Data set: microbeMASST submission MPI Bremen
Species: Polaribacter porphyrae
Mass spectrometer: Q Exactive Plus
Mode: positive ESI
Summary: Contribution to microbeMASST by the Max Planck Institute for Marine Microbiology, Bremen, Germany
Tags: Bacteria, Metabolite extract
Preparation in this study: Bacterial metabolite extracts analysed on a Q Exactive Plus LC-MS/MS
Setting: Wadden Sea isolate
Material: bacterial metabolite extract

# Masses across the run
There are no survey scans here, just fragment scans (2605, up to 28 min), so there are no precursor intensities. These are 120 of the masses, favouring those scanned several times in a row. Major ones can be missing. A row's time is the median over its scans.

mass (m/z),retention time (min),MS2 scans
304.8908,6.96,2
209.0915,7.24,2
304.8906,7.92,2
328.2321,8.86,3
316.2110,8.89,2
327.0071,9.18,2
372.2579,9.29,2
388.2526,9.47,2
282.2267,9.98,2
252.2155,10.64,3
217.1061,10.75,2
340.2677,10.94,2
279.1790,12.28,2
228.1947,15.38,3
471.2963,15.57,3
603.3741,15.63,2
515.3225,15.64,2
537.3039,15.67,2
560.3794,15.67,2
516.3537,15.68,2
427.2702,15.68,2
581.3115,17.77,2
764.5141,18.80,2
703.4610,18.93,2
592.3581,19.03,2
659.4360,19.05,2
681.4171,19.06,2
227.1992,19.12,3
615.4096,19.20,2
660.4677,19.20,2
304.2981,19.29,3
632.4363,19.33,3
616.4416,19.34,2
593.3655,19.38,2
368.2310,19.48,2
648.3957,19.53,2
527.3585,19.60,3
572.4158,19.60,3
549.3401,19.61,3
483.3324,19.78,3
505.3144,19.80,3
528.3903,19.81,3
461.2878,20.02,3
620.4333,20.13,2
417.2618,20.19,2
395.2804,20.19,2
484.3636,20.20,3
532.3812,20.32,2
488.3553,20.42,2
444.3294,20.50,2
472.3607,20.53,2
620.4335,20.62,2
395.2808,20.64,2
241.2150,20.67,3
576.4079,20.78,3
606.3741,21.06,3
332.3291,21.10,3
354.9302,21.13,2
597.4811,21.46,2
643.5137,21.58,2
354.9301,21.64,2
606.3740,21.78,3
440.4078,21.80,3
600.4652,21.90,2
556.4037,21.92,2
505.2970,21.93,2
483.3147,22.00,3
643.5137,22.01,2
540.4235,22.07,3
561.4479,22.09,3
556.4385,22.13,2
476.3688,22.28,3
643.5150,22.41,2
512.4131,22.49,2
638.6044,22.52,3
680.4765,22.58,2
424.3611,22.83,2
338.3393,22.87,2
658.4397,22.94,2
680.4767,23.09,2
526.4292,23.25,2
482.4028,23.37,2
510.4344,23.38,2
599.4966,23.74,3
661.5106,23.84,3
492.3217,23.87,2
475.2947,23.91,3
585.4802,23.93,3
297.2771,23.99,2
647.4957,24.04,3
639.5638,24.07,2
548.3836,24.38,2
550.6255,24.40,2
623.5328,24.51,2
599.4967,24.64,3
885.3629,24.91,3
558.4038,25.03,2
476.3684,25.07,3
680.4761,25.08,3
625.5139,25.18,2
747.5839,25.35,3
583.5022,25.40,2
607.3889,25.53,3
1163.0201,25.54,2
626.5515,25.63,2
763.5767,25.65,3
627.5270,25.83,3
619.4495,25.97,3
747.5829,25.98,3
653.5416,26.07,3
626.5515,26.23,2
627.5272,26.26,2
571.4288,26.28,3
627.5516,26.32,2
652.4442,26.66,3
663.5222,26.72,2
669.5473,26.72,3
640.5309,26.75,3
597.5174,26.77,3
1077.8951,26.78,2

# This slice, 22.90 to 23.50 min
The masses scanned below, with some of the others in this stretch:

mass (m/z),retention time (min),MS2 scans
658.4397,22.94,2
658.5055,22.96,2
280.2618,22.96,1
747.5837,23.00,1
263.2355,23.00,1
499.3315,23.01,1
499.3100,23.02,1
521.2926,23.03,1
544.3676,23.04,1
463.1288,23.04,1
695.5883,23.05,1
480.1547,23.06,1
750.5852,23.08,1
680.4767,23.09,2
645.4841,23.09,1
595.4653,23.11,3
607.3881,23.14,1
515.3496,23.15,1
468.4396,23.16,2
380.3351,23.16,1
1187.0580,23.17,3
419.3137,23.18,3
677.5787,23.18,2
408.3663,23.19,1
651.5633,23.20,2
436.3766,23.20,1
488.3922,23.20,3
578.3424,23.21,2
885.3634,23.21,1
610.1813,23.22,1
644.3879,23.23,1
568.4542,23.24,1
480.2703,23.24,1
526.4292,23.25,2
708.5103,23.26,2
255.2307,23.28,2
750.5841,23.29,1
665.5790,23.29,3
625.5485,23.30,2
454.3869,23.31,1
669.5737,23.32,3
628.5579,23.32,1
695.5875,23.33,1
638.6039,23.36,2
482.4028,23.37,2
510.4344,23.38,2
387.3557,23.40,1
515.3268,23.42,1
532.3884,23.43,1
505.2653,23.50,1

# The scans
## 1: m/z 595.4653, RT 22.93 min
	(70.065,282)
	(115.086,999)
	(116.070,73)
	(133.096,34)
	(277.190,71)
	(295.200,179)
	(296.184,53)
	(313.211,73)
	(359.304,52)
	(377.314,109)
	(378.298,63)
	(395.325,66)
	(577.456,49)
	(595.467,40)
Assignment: C34H63N2O6+; most likely C34H62N2O6 as [M+H]+. No structure assigned. Estimated probability 0.86.

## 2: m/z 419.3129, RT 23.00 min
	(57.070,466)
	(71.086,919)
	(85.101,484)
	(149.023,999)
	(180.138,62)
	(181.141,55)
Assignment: Small ions: 85.101 C6H13+, 71.086 C5H11+. Candidate ion formulas, none certain: C26H43O4+ 0.84. The first would be C26H42O4 as [M+H]+. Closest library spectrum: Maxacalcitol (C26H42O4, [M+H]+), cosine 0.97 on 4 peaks; too weak to name it.

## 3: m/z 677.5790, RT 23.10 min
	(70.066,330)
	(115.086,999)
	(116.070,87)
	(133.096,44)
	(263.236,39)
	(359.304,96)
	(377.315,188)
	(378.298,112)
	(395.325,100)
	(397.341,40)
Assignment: C41H77N2O5+; most likely C41H76N2O5 as [M+H]+. No structure assigned. Estimated probability 0.90.
Candidates for C41H76N2O5 [M+H]+, with the chance of each:
CCCCCCCCC=CCCCCCCCC(=O)OC(C=CCCCCCCCC)CCCCCCC(=O)NC(CCCN)C(=O)O 0.06
CCCCCCCCC=CCCCCCCCC(=O)OC(CCCCCC=CCCCCCCCC)CC(=O)NC(CCCN)C(=O)O (in silico) 0.05
something else 0.89

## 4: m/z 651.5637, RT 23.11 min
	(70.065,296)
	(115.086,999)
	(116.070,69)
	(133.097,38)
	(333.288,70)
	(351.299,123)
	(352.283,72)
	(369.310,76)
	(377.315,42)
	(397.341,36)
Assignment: Assigned ions: 369.310 C21H41N2O3+, 352.283 C21H38NO3+, 351.299 C21H39N2O2+, 333.288 C21H37N2O+, 115.086 C5H11N2O+, 70.065 C4H8N+. C39H75N2O5+; most likely C39H74N2O5 as [M+H]+. No structure assigned. Estimated probability 0.96. Likely class: Carboxylic acids and derivatives.
Candidates for C39H74N2O5 [M+H]+, with the chance of each:
CCCCCCCCC=CCCCCCCCC(=O)OC(CCCCCCCCCCCCC)CC(=O)NC(CCCN)C(=O)O (in silico) 0.09
CCCCCCCCC=CCCCCCCCC(=O)OC(CCCCCCCC)CCCCCCC(=O)NC(CCCN)C(=O)O 0.07
something else 0.84

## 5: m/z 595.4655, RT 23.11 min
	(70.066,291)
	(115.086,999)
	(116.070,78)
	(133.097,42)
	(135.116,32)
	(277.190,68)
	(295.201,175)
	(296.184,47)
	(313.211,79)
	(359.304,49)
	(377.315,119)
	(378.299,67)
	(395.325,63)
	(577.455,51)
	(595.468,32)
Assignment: Fragments: 295.201 C16H27N2O3+, 115.086 C5H11N2O+, 70.066 C4H8N+. C34H63N2O6+; most likely C34H62N2O6 as [M+H]+. No structure assigned. Estimated probability 0.86.

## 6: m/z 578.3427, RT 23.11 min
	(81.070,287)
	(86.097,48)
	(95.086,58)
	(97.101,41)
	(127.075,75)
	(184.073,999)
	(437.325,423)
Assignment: Ion formula C28H53NO9P+; adduct and structure open. Estimated probability 0.94.

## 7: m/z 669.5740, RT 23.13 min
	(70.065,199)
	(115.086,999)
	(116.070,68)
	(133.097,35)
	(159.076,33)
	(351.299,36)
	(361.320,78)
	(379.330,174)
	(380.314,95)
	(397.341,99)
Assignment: C39H77N2O6+; most likely C39H76N2O6 as [M+H]+. No structure assigned. Estimated probability 0.96.
Candidates for C39H76N2O6 [M+H]+, with the chance of each:
CCCCCCCCCCCCCCCC(CC(=O)NC(CCCN)C(=O)O)OC(=O)CC(O)CCCCCCCCCCCCC (in silico) 0.06
CC(C)CCCCCCCCCCCC(O)CC(=O)OC(CCCCCCCCCCCC(C)C)CC(=O)NC(CCCN)C(=O)O (in silico) 0.04
something else 0.90

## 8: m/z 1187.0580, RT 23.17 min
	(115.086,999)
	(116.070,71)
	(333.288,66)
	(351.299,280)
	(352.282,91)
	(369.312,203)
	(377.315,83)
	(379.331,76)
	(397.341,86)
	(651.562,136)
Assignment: Small ions: 116.070 C5H10NO2+, 115.086 C5H11N2O+.

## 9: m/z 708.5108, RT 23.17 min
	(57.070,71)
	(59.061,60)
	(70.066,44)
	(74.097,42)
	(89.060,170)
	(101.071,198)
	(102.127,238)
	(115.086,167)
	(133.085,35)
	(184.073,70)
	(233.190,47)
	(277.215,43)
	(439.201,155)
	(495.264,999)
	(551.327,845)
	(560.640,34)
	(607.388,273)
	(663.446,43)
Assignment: Small ions: 115.086 C5H11N2O+, 102.127 C6H16N+, 101.071 C4H9N2O+, 89.060 C4H9O2+. Possible markers: 89.060 (polyethylene glycol unit).

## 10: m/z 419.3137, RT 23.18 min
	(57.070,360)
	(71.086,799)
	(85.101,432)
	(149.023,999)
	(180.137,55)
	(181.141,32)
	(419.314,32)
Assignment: Small ions: 85.101 C6H13+, 71.086 C5H11+. Candidate ion formulas, none certain: C26H43O4+ 0.88. The first would be C26H42O4 as [M+H]+.

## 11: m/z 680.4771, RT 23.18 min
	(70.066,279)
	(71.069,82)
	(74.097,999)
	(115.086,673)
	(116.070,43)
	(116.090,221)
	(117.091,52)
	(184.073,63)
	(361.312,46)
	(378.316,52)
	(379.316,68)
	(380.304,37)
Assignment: Best ion formula, uncertain: C42H67NO4P+. Another ion of the same compound would help confirm this. Estimated probability 0.83.

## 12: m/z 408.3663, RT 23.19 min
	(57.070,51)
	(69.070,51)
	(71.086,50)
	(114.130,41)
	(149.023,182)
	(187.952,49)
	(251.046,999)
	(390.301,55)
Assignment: Small ions: 149.023 C8H5O3+, 71.086 C5H11+. Possible markers: 149.023 (phthalate).

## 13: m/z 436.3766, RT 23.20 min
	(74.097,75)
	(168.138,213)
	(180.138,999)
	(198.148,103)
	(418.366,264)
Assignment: Fragments: 418.366 C27H48NO2+, 198.148 C11H20NO2+, 180.138 C11H18NO+, 168.138 C10H18NO+. Best ion formula, uncertain: C27H50NO3+. Estimated probability 0.83.

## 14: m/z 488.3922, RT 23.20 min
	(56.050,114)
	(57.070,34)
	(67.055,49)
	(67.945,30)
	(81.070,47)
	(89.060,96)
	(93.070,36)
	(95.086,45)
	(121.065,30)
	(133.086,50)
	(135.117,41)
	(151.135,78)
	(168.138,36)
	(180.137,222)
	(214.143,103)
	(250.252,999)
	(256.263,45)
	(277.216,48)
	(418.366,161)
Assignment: Best ion formula, uncertain: C27H54NO6+. The call may need more than this one scan. Estimated probability 0.56.

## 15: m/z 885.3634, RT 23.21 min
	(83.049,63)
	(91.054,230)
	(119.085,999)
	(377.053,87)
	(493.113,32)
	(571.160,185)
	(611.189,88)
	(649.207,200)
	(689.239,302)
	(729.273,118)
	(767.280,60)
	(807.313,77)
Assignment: Tentatively CC(C)(c1ccccc1)c1ccc(OP2(=O)OCC3(CO2)COP(=O)(Oc2ccc(C(C)(C)c4ccccc4)cc2C(C)(C)c2ccccc2)OC3)c(C(C)(C)c2ccccc2)c1 (C53H58O8P2, [M+H]+). Estimated probability 0.57.
Candidates for C53H58O8P2 [M+H]+, with the chance of each:
CC(C)(c1ccccc1)c1ccc(OP2(=O)OCC3(CO2)COP(=O)(Oc2ccc(C(C)(C)c4ccccc4)cc2C(C)(C)c2ccccc2)OC3)c(C(C)(C)c2ccccc2)c1 0.57
something else 0.43

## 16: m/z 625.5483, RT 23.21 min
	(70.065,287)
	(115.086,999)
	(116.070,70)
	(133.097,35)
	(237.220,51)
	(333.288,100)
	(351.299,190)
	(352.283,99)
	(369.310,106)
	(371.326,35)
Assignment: Tentatively CCCCCCCCCCCCCCCC(=O)OC(CCCCCCCCCCCCC)CC(=O)NC(CCCN)C(=O)O or a related isomer (C37H72N2O5, [M+H]+). Estimated probability 0.52. Likely class: Carboxylic acids and derivatives.
Candidates for C37H72N2O5 [M+H]+, with the chance of each:
CCCCCCCCCCCCCCCC(=O)OC(CCCCCCCCCCCCC)CC(=O)NC(CCCN)C(=O)O 0.42
CCCCCCCCCCCCCCCC(=O)OC(CCCCCCCC)CCCCCCC(=O)NC(CCCN)C(=O)O 0.04
something else 0.54

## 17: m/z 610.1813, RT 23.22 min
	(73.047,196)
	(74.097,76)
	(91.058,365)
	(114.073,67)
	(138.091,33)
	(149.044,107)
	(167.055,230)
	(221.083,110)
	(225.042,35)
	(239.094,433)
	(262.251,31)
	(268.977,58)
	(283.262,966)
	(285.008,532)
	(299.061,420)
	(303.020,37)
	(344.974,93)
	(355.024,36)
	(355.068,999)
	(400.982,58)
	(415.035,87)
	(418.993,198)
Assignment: Likely siloxane background ion. Estimated probability 0.95.

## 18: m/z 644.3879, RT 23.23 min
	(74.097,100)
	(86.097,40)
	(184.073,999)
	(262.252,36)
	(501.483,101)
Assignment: Assigned product ions: 184.073 C5H15NO4P+, 86.097 C5H12N+, 74.097 C4H12N+. Best ion formula, uncertain: C33H59NO9P+.

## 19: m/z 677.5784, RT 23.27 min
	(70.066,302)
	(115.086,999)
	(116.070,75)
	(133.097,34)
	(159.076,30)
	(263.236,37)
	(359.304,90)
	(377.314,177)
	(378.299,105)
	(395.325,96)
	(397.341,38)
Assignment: C41H77N2O5+; most likely C41H76N2O5 as [M+H]+. No structure assigned. Estimated probability 0.90.
Candidates for C41H76N2O5 [M+H]+, with the chance of each:
CCCCCCCCC=CCCCCCCCC(=O)OC(C=CCCCCCCCC)CCCCCCC(=O)NC(CCCN)C(=O)O 0.06
CCCCCCCCC=CCCCCCCCC(=O)OC(CCCCCC=CCCCCCCCC)CC(=O)NC(CCCN)C(=O)O (in silico) 0.05
something else 0.89

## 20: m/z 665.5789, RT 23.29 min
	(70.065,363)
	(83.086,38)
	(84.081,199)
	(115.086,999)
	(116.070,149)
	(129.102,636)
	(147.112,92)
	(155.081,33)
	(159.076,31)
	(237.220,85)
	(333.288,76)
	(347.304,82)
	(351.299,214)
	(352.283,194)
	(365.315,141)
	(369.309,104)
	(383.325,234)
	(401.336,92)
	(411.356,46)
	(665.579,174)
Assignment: C40H77N2O5+; most likely C40H76N2O5 as [M+H]+. No structure assigned. Estimated probability 0.97.
Candidates for C40H76N2O5 [M+H]+, with the chance of each:
CCCCCCCCC=CCCCCCCCC(=O)OC(CCCCCCCC)CCCCCCCC(=O)NC(CCCN)C(=O)O 0.07
CCCCCCCCCCCCCC(CC(=O)NC(CCCN)C(=O)O)OC(=O)CCCCCCCCCC1CC1CCCCCC 0.06
CCCCCCCCC=CCCCCCCCC(=O)OC(CCCCCCCCCCCCCC)CC(=O)NC(CCCN)C(=O)O (in silico) 0.06
something else 0.81

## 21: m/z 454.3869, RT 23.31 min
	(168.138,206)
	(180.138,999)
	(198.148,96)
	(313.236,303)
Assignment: Best ion formula, uncertain: C27H52NO4+. Estimated probability 0.89.

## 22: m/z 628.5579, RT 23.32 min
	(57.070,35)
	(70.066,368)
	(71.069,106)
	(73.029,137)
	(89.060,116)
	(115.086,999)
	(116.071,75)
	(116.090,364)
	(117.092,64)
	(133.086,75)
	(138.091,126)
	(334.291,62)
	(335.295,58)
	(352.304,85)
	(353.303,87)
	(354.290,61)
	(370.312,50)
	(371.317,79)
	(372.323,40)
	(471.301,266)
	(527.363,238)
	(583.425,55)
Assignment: Small ions: 138.091 C8H12NO+, 133.086 C6H13O3+, 115.086 C5H11N2O+, 89.060 C4H9O2+, 73.029 C3H5O2+.

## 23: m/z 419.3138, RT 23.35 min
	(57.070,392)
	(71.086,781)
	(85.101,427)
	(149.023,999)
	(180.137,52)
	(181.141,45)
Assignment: Candidate ion formulas, none certain: C26H43O4+ 0.86. The first would be C26H42O4 as [M+H]+. Assuming C26H43O4+: assigned ions: 149.023 C8H5O3+, 85.101 C6H13+, 71.086 C5H11+, 57.070 C4H9+.

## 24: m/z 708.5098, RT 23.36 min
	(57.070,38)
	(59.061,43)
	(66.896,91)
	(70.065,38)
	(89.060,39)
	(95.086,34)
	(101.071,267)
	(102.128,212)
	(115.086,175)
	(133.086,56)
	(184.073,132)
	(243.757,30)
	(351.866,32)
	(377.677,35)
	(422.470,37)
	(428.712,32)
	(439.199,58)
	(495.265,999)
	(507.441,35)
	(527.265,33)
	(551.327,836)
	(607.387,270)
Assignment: Small ions: 133.086 C6H13O3+, 115.086 C5H11N2O+, 102.128 C6H16N+, 101.071 C4H9N2O+.

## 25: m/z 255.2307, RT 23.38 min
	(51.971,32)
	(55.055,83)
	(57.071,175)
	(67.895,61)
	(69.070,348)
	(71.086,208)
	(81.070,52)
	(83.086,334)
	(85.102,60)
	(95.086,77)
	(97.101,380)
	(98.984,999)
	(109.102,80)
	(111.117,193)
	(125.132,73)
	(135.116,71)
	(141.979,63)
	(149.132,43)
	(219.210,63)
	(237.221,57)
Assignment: Fragment formulas: 97.101 C7H13+, 83.086 C6H11+, 71.086 C5H11+, 69.070 C5H9+. Ion formula C16H31O2+; adduct and structure open. Estimated probability 1.00.

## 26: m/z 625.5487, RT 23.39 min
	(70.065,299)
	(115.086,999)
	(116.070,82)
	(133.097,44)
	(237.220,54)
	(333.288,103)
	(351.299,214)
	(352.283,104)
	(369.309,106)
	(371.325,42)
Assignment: Fragments: 369.309 C21H41N2O3+, 351.299 C21H39N2O2+, 115.086 C5H11N2O+, 70.065 C4H8N+. Tentatively CCCCCCCCCCCCCCCC(=O)OC(CCCCCCCCCCCCC)CC(=O)NC(CCCN)C(=O)O or a related isomer (C37H72N2O5, [M+H]+). Estimated probability 0.52.
Candidates for C37H72N2O5 [M+H]+, with the chance of each:
CCCCCCCCCCCCCCCC(=O)OC(CCCCCCCCCCCCC)CC(=O)NC(CCCN)C(=O)O 0.42
CCCCCCCCCCCCCCCC(=O)OC(CCCCCCCC)CCCCCCC(=O)NC(CCCN)C(=O)O 0.04
something else 0.54

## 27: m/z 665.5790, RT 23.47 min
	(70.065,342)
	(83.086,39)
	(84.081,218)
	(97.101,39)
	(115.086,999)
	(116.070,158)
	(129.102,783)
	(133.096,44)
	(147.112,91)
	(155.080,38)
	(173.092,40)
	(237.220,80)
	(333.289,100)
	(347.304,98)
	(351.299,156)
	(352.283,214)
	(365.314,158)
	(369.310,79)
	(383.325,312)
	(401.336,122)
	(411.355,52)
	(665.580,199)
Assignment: C40H77N2O5+; most likely C40H76N2O5 as [M+H]+. No structure assigned. Estimated probability 0.97.
Candidates for C40H76N2O5 [M+H]+, with the chance of each:
CCCCCCCCC=CCCCCCCCC(=O)OC(CCCCCCCC)CCCCCCCC(=O)NC(CCCN)C(=O)O 0.07
CCCCCCCCCCCCCC(CC(=O)NC(CCCN)C(=O)O)OC(=O)CCCCCCCCCC1CC1CCCCCC 0.06
CCCCCCCCC=CCCCCCCCC(=O)OC(CCCCCCCCCCCCCC)CC(=O)NC(CCCN)C(=O)O (in silico) 0.06
something else 0.81

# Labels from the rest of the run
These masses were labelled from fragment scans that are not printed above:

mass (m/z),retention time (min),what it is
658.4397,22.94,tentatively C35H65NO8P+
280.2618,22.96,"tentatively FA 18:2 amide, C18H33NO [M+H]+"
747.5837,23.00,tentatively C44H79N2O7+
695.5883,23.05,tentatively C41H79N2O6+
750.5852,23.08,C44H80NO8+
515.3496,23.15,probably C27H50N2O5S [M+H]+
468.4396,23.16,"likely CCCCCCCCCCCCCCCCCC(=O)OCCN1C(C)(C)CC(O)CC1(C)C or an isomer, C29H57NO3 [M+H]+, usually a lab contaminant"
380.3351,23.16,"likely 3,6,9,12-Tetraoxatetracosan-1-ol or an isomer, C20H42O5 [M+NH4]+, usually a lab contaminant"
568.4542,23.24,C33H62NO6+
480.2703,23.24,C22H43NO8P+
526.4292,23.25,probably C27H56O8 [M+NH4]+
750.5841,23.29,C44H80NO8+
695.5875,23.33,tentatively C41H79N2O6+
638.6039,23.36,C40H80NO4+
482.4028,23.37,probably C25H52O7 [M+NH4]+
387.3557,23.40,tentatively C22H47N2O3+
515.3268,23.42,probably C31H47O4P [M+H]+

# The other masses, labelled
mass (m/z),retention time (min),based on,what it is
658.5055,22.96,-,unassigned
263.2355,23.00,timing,probably [M+H-NH3]+ of the molecule that gives 280.2618 (tentatively FA 18:2 amide)
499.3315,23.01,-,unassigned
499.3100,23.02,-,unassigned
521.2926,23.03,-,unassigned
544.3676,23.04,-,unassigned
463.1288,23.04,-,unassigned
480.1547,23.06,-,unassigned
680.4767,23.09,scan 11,tentatively C42H67NO4P+
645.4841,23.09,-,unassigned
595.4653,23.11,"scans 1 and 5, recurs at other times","probably C34H62N2O6 [M+H]+ (perhaps background, or a peak's tail)"
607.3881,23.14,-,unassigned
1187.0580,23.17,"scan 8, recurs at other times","unassigned (perhaps background, or a peak's tail)"
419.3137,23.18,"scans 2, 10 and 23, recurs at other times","unassigned (perhaps background, or a peak's tail)"
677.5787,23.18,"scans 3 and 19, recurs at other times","probably C41H76N2O5 [M+H]+ (perhaps background, or a peak's tail)"
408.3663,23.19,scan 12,unassigned
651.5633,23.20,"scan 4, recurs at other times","probably C39H74N2O5 [M+H]+ (perhaps background, or a peak's tail)"
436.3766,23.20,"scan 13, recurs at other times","tentatively C27H50NO3+ (perhaps background, or a peak's tail)"
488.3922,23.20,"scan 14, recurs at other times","tentatively C27H54NO6+ (perhaps background, or a peak's tail)"
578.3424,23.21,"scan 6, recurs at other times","C28H53NO9P+ (perhaps background, or a peak's tail)"
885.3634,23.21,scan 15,"tentatively CC(C)(c1ccccc1)c1ccc(OP2(=O)OCC3(CO2)COP(=O)(Oc2ccc(C(C)(C)c4ccccc4)cc2C(C)(C)c2ccccc2)OC3)c(C(C)(C)c2ccccc2)c1, C53H58O8P2 [M+H]+, usually a lab contaminant"
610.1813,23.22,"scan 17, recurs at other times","probably a siloxane background ion (perhaps background, or a peak's tail)"
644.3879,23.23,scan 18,tentatively C33H59NO9P+
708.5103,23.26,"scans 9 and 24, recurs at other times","unassigned (perhaps background, or a peak's tail)"
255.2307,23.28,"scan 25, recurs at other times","C16H31O2+ (perhaps background, or a peak's tail)"
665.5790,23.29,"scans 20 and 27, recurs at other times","probably C40H76N2O5 [M+H]+ (perhaps background, or a peak's tail)"
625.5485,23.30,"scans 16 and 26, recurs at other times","tentatively CCCCCCCCCCCCCCCC(=O)OC(CCCCCCCCCCCCC)CC(=O)NC(CCCN)C(=O)O or an isomer, C37H72N2O5 [M+H]+ (perhaps background, or a peak's tail)"
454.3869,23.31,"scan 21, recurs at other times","tentatively C27H52NO4+ (perhaps background, or a peak's tail)"
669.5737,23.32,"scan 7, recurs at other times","probably C39H76N2O6 [M+H]+ (perhaps background, or a peak's tail)"
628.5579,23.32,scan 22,unassigned
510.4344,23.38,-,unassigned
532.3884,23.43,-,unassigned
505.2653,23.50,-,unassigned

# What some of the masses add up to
- At 22.96 min, 2 masses probably come from one molecule, tentatively FA 18:2 amide (C18H33NO): 280.2618 [M+H]+ and 263.2355 [M+H-NH3]+.